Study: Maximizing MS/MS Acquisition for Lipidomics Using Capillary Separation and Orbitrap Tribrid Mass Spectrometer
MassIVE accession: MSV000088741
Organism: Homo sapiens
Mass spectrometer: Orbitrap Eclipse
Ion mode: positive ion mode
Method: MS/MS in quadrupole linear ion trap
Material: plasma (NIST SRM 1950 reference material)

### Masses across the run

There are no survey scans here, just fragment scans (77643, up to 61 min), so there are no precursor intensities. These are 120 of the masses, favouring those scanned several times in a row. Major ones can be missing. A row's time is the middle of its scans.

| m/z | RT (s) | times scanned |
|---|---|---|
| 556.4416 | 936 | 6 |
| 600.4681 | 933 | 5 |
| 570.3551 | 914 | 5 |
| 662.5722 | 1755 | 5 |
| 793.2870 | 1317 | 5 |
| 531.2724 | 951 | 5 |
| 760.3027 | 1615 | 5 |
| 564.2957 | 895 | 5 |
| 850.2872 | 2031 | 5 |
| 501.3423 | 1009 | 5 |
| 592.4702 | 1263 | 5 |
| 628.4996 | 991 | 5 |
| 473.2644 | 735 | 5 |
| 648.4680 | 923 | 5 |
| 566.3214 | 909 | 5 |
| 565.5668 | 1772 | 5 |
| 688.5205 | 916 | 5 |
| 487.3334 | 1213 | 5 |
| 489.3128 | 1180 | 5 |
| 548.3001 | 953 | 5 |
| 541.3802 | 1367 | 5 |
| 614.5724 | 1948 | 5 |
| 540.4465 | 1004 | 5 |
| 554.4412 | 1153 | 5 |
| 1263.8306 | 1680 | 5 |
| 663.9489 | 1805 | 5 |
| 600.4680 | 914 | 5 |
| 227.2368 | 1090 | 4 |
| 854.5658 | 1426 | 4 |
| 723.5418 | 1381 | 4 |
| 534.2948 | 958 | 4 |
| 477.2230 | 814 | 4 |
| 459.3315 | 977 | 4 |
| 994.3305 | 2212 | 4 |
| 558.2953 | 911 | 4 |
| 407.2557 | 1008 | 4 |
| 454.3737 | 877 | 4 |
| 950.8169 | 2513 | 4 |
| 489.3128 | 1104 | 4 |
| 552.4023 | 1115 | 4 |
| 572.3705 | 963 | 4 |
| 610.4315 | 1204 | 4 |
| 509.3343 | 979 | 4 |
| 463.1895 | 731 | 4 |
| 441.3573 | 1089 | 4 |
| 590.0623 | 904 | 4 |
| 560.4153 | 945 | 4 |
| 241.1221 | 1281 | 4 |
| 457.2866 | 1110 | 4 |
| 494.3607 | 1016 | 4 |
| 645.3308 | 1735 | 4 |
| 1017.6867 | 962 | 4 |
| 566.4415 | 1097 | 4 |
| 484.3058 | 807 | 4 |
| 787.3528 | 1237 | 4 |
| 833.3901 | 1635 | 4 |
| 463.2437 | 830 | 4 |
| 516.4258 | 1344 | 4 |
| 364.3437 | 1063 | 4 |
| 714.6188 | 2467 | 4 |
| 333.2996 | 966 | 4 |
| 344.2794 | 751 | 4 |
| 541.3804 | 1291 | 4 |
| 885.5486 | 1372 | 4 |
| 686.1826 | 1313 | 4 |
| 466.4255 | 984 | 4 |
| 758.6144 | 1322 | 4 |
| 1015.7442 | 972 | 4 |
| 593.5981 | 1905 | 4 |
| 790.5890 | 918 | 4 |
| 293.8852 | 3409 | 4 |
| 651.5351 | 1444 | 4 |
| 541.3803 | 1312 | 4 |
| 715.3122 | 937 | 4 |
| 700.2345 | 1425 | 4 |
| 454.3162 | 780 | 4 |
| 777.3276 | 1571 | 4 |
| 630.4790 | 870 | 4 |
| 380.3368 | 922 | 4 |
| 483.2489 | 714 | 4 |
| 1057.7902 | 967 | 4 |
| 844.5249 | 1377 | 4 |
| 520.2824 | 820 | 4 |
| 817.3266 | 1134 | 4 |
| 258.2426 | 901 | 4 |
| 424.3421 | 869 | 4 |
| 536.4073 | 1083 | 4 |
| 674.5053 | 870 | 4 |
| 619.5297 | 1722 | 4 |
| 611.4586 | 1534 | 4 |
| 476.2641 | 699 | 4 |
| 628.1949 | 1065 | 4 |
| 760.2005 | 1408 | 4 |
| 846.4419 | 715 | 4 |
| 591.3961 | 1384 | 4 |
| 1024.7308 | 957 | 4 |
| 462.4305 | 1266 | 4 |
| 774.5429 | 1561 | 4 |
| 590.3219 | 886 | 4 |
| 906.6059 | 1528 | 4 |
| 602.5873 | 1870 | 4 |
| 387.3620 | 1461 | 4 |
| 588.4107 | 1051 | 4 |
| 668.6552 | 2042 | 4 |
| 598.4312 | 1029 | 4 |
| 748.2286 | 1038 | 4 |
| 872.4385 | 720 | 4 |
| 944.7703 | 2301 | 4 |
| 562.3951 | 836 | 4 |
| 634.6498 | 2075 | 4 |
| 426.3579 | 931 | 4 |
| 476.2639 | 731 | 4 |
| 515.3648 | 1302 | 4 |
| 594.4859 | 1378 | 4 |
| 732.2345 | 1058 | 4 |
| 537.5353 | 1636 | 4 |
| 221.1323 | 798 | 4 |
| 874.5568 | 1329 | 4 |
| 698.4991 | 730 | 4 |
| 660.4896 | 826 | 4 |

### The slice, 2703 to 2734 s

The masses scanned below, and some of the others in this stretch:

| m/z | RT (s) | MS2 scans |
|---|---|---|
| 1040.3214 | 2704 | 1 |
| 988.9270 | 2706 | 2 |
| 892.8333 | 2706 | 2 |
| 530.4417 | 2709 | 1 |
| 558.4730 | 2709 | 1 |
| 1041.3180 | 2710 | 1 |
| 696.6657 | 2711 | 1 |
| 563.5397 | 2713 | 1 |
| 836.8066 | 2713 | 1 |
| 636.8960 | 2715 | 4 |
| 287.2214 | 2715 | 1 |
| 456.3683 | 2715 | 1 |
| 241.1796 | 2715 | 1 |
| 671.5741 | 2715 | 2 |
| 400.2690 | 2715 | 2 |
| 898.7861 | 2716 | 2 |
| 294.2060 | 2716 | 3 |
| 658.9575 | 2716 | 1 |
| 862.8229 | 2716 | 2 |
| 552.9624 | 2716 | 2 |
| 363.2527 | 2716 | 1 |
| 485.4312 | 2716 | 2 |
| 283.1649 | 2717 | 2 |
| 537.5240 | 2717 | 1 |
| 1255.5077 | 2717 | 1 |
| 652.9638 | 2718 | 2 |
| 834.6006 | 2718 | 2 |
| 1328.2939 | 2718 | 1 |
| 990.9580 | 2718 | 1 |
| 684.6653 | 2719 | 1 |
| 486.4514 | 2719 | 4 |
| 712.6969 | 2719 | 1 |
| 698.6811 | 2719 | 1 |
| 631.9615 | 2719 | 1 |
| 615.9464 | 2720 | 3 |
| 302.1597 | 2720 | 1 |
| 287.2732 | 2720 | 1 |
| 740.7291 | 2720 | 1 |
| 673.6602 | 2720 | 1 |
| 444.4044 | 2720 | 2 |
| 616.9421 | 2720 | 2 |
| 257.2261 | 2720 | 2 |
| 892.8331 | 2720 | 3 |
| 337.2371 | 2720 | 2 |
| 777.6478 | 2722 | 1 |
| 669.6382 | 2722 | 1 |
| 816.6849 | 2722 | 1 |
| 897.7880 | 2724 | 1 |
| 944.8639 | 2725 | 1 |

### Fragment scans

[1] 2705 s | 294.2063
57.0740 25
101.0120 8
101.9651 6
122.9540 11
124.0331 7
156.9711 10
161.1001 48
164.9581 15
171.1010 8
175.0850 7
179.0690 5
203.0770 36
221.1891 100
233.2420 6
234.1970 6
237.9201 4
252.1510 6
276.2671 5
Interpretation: The ion is C17H28NO3+. Some main peaks are unassigned, so the spectrum may be mixed.

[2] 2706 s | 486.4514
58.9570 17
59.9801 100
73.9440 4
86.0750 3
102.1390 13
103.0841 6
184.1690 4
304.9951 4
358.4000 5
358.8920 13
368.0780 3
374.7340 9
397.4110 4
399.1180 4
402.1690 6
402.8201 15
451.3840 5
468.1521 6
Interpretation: Tentative composition C29H60NO4+. A better scan would help confirm this. Some main peaks are unassigned, so the spectrum may be mixed.

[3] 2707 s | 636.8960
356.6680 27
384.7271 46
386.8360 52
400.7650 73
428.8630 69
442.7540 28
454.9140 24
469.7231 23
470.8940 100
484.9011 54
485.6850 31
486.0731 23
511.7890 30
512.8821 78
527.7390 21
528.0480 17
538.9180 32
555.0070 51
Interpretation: Reads as inorganic or metal-containing ion.

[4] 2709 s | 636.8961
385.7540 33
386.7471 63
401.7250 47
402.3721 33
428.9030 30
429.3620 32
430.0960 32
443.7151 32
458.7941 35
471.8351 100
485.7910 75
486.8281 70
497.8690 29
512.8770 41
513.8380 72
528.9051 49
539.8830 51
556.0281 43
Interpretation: Reads as inorganic or metal-containing ion.

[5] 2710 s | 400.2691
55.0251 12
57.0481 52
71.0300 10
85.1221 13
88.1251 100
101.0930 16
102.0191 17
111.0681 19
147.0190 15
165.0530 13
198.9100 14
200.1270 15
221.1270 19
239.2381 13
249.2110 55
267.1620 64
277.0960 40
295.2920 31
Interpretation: Tentative composition C21H38NO6+. Some main peaks are unassigned, so the spectrum may be mixed.

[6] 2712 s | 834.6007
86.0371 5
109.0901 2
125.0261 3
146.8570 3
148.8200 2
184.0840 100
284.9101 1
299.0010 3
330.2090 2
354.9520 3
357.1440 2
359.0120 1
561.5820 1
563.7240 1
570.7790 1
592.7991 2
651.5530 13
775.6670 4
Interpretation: Tentative composition C48H85NO8P+. Some main peaks are unassigned, so the spectrum may be mixed.

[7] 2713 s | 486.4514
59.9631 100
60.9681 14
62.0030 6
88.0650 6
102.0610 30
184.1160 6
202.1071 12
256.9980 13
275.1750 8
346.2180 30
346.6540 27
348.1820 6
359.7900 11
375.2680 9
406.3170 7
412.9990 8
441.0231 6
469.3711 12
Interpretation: Tentative composition C29H60NO4+. Some main peaks are unassigned, so the spectrum may be mixed.

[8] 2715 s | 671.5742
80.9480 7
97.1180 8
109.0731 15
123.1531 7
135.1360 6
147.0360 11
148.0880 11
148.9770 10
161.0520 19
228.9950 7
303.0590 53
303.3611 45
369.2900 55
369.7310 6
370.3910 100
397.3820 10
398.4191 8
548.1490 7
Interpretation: The ion is C45H76NaO2+. Another ion of the same compound would help confirm this.

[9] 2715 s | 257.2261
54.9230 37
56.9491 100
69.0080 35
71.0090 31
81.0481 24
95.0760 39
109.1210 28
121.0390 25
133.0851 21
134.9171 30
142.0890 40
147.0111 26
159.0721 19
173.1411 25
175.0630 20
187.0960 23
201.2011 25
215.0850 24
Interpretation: Formula: undetermined. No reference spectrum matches.

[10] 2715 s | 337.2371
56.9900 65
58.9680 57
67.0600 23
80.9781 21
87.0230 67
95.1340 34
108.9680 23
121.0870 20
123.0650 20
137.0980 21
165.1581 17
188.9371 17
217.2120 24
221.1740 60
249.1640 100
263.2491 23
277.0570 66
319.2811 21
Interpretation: The ion is C20H33O4+.

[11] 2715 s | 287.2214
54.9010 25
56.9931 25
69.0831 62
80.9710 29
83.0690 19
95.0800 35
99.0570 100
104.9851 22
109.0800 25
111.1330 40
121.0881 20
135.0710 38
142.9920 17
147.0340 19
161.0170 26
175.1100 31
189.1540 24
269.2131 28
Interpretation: Formula: undetermined. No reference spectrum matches.

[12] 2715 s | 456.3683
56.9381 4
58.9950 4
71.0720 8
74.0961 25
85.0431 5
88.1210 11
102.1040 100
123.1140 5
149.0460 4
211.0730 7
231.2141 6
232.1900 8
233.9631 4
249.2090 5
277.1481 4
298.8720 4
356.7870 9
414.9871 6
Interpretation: Tentative formulas, best first: C26H50NO5+, score 0.20. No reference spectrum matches.

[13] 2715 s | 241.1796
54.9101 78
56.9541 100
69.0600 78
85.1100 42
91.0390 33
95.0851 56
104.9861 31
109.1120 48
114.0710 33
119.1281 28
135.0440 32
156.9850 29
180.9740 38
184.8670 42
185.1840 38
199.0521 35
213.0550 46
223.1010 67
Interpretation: Formula: undetermined. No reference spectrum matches.

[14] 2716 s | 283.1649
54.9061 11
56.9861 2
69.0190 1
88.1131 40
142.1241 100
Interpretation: Tentative composition C14H23N2O4+. A better scan would help confirm this.

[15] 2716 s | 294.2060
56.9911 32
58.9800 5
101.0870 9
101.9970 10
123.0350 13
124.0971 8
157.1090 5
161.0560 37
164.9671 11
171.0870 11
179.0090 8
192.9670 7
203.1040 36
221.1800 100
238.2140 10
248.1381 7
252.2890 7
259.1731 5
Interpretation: Tentative composition C17H28NO3+. A better scan would help confirm this. Some main peaks are unassigned, so the spectrum may be mixed.

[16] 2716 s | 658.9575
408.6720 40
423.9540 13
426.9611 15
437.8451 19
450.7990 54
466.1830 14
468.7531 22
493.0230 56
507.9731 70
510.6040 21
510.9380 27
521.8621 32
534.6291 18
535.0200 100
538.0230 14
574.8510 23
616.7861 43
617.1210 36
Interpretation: Reads as inorganic or metal-containing ion.

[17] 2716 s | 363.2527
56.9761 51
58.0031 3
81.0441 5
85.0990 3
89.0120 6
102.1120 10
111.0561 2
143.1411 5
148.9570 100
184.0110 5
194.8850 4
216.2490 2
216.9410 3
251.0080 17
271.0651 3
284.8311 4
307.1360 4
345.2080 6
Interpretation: The ion is C22H35O4+. A better scan would help confirm this. Some main peaks are unassigned, so the spectrum may be mixed.

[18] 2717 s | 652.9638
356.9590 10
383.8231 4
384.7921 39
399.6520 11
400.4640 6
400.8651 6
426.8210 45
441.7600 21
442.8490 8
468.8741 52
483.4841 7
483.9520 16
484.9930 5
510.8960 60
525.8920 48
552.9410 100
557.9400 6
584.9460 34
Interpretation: Reads as inorganic or metal-containing ion.

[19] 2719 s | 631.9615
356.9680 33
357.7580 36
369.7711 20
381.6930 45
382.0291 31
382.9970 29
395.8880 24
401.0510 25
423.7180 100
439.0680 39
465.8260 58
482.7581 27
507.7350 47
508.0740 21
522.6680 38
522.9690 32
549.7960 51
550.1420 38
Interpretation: Reads as inorganic or metal-containing ion.

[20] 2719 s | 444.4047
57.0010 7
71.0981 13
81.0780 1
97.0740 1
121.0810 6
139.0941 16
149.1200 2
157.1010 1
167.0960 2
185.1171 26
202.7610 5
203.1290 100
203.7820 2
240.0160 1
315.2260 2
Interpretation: C26H54NO4+; most likely C26H50O4 as [M+NH4]+. No structure assigned.

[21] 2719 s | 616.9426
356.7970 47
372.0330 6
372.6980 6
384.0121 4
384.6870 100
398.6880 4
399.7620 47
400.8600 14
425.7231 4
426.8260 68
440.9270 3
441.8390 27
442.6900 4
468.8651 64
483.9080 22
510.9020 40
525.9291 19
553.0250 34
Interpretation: Reads as inorganic or metal-containing ion.

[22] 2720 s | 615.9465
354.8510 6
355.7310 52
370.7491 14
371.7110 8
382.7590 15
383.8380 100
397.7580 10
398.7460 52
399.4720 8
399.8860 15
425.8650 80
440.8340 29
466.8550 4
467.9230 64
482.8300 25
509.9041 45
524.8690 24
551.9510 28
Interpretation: Reads as inorganic or metal-containing ion.

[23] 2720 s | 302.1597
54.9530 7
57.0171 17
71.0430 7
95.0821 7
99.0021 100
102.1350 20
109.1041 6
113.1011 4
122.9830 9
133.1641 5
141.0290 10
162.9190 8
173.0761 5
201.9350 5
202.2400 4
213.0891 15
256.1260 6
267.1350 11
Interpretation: The ion is C14H24NO6+. A better scan would help confirm this. Some main peaks are unassigned, so the spectrum may be mixed.

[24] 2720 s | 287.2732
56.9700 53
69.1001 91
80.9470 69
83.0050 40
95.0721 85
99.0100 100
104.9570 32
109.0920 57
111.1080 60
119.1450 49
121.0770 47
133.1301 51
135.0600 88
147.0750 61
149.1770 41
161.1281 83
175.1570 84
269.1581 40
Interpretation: Formula: undetermined. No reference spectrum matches.

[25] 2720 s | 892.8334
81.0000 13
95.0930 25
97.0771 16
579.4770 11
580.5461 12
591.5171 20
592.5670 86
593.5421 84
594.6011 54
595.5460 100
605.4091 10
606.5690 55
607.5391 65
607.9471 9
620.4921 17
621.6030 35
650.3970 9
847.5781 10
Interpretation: Tentative composition C56H110NO6+.

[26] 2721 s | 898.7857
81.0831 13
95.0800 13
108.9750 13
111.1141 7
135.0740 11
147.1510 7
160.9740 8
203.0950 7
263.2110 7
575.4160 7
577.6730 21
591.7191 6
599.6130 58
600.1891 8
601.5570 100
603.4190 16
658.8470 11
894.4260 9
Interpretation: The ion is C57H104NO6+.

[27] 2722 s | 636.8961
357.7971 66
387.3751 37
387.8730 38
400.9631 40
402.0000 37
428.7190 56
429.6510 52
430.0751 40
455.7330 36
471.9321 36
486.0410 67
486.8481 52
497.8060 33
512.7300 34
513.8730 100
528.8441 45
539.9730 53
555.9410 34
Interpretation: Reads as inorganic or metal-containing ion.

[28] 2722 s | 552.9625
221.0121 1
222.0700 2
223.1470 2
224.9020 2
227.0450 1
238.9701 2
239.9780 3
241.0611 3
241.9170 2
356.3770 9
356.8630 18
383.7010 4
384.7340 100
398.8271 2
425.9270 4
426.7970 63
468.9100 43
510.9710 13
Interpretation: Reads as inorganic or metal-containing ion.

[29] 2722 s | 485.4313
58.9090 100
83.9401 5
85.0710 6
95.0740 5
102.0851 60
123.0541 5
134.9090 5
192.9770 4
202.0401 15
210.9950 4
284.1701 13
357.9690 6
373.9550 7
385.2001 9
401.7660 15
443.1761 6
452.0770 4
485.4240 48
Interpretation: Tentative composition C28H57N2O4+. Another ion of the same compound would help confirm this. Some main peaks are unassigned, so the spectrum may be mixed.

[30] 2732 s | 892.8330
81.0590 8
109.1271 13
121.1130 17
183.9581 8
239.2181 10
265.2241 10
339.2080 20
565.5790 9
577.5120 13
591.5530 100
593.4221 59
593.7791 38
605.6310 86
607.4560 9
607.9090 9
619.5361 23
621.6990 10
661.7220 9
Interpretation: Tentative composition C56H110NO6+.

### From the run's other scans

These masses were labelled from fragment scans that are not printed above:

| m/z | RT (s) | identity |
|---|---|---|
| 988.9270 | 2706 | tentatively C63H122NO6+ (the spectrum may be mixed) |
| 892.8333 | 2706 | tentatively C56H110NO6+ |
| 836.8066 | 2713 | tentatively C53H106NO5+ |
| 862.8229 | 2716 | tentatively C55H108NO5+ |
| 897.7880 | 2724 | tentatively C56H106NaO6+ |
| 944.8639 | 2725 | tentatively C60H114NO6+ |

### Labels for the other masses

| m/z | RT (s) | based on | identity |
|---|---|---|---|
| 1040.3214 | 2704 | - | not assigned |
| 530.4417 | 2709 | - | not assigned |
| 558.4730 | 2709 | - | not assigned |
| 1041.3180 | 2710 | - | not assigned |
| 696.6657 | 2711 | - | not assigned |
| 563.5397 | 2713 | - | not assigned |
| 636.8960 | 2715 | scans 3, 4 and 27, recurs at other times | probably an inorganic or metal-containing ion (perhaps background, or a peak's tail) |
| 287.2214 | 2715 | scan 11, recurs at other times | not assigned (perhaps background, or a peak's tail) |
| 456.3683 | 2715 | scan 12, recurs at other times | not assigned (perhaps background, or a peak's tail) |
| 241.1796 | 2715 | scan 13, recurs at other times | not assigned (perhaps background, or a peak's tail) |
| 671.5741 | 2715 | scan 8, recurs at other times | probably C45H76NaO2+ (perhaps background, or a peak's tail) |
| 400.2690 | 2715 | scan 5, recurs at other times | tentatively C21H38NO6+ (the spectrum may be mixed) (perhaps background, or a peak's tail) |
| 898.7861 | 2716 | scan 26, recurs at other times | probably C57H104NO6+ (perhaps background, or a peak's tail) |
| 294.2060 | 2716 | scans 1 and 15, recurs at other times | probably C17H28NO3+ (the spectrum may be mixed) (perhaps background, or a peak's tail) |
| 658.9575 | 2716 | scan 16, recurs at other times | probably an inorganic or metal-containing ion (perhaps background, or a peak's tail) |
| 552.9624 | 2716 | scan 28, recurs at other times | probably an inorganic or metal-containing ion (perhaps background, or a peak's tail) |
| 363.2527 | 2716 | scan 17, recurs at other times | probably C22H35O4+ (the spectrum may be mixed) (perhaps background, or a peak's tail) |
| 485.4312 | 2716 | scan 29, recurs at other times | tentatively C28H57N2O4+ (the spectrum may be mixed) (perhaps background, or a peak's tail) |
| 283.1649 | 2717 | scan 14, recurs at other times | tentatively C14H23N2O4+ (perhaps background, or a peak's tail) |
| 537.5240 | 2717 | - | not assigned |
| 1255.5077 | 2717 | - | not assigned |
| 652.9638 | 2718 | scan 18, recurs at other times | probably an inorganic or metal-containing ion (perhaps background, or a peak's tail) |
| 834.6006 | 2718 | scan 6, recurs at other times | tentatively C48H85NO8P+ (the spectrum may be mixed) (perhaps background, or a peak's tail) |
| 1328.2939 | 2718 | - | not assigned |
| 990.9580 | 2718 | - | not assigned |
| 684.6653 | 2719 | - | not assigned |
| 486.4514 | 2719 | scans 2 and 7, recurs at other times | tentatively C29H60NO4+ (the spectrum may be mixed) (perhaps background, or a peak's tail) |
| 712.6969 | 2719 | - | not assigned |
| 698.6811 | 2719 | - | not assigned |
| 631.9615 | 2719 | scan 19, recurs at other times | probably an inorganic or metal-containing ion (perhaps background, or a peak's tail) |
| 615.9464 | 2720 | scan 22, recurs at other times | probably an inorganic or metal-containing ion (perhaps background, or a peak's tail) |
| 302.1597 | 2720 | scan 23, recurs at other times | probably C14H24NO6+ (the spectrum may be mixed) (perhaps background, or a peak's tail) |
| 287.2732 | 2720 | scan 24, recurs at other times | not assigned (perhaps background, or a peak's tail) |
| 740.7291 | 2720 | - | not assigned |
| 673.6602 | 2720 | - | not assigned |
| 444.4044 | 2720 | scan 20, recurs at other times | probably C26H50O4 [M+NH4]+ (perhaps background, or a peak's tail) |
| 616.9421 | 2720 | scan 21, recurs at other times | probably an inorganic or metal-containing ion (perhaps background, or a peak's tail) |
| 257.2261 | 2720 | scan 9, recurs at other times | not assigned (perhaps background, or a peak's tail) |
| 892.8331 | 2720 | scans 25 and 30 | tentatively C56H110NO6+ |
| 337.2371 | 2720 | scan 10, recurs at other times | probably C20H33O4+ (perhaps background, or a peak's tail) |
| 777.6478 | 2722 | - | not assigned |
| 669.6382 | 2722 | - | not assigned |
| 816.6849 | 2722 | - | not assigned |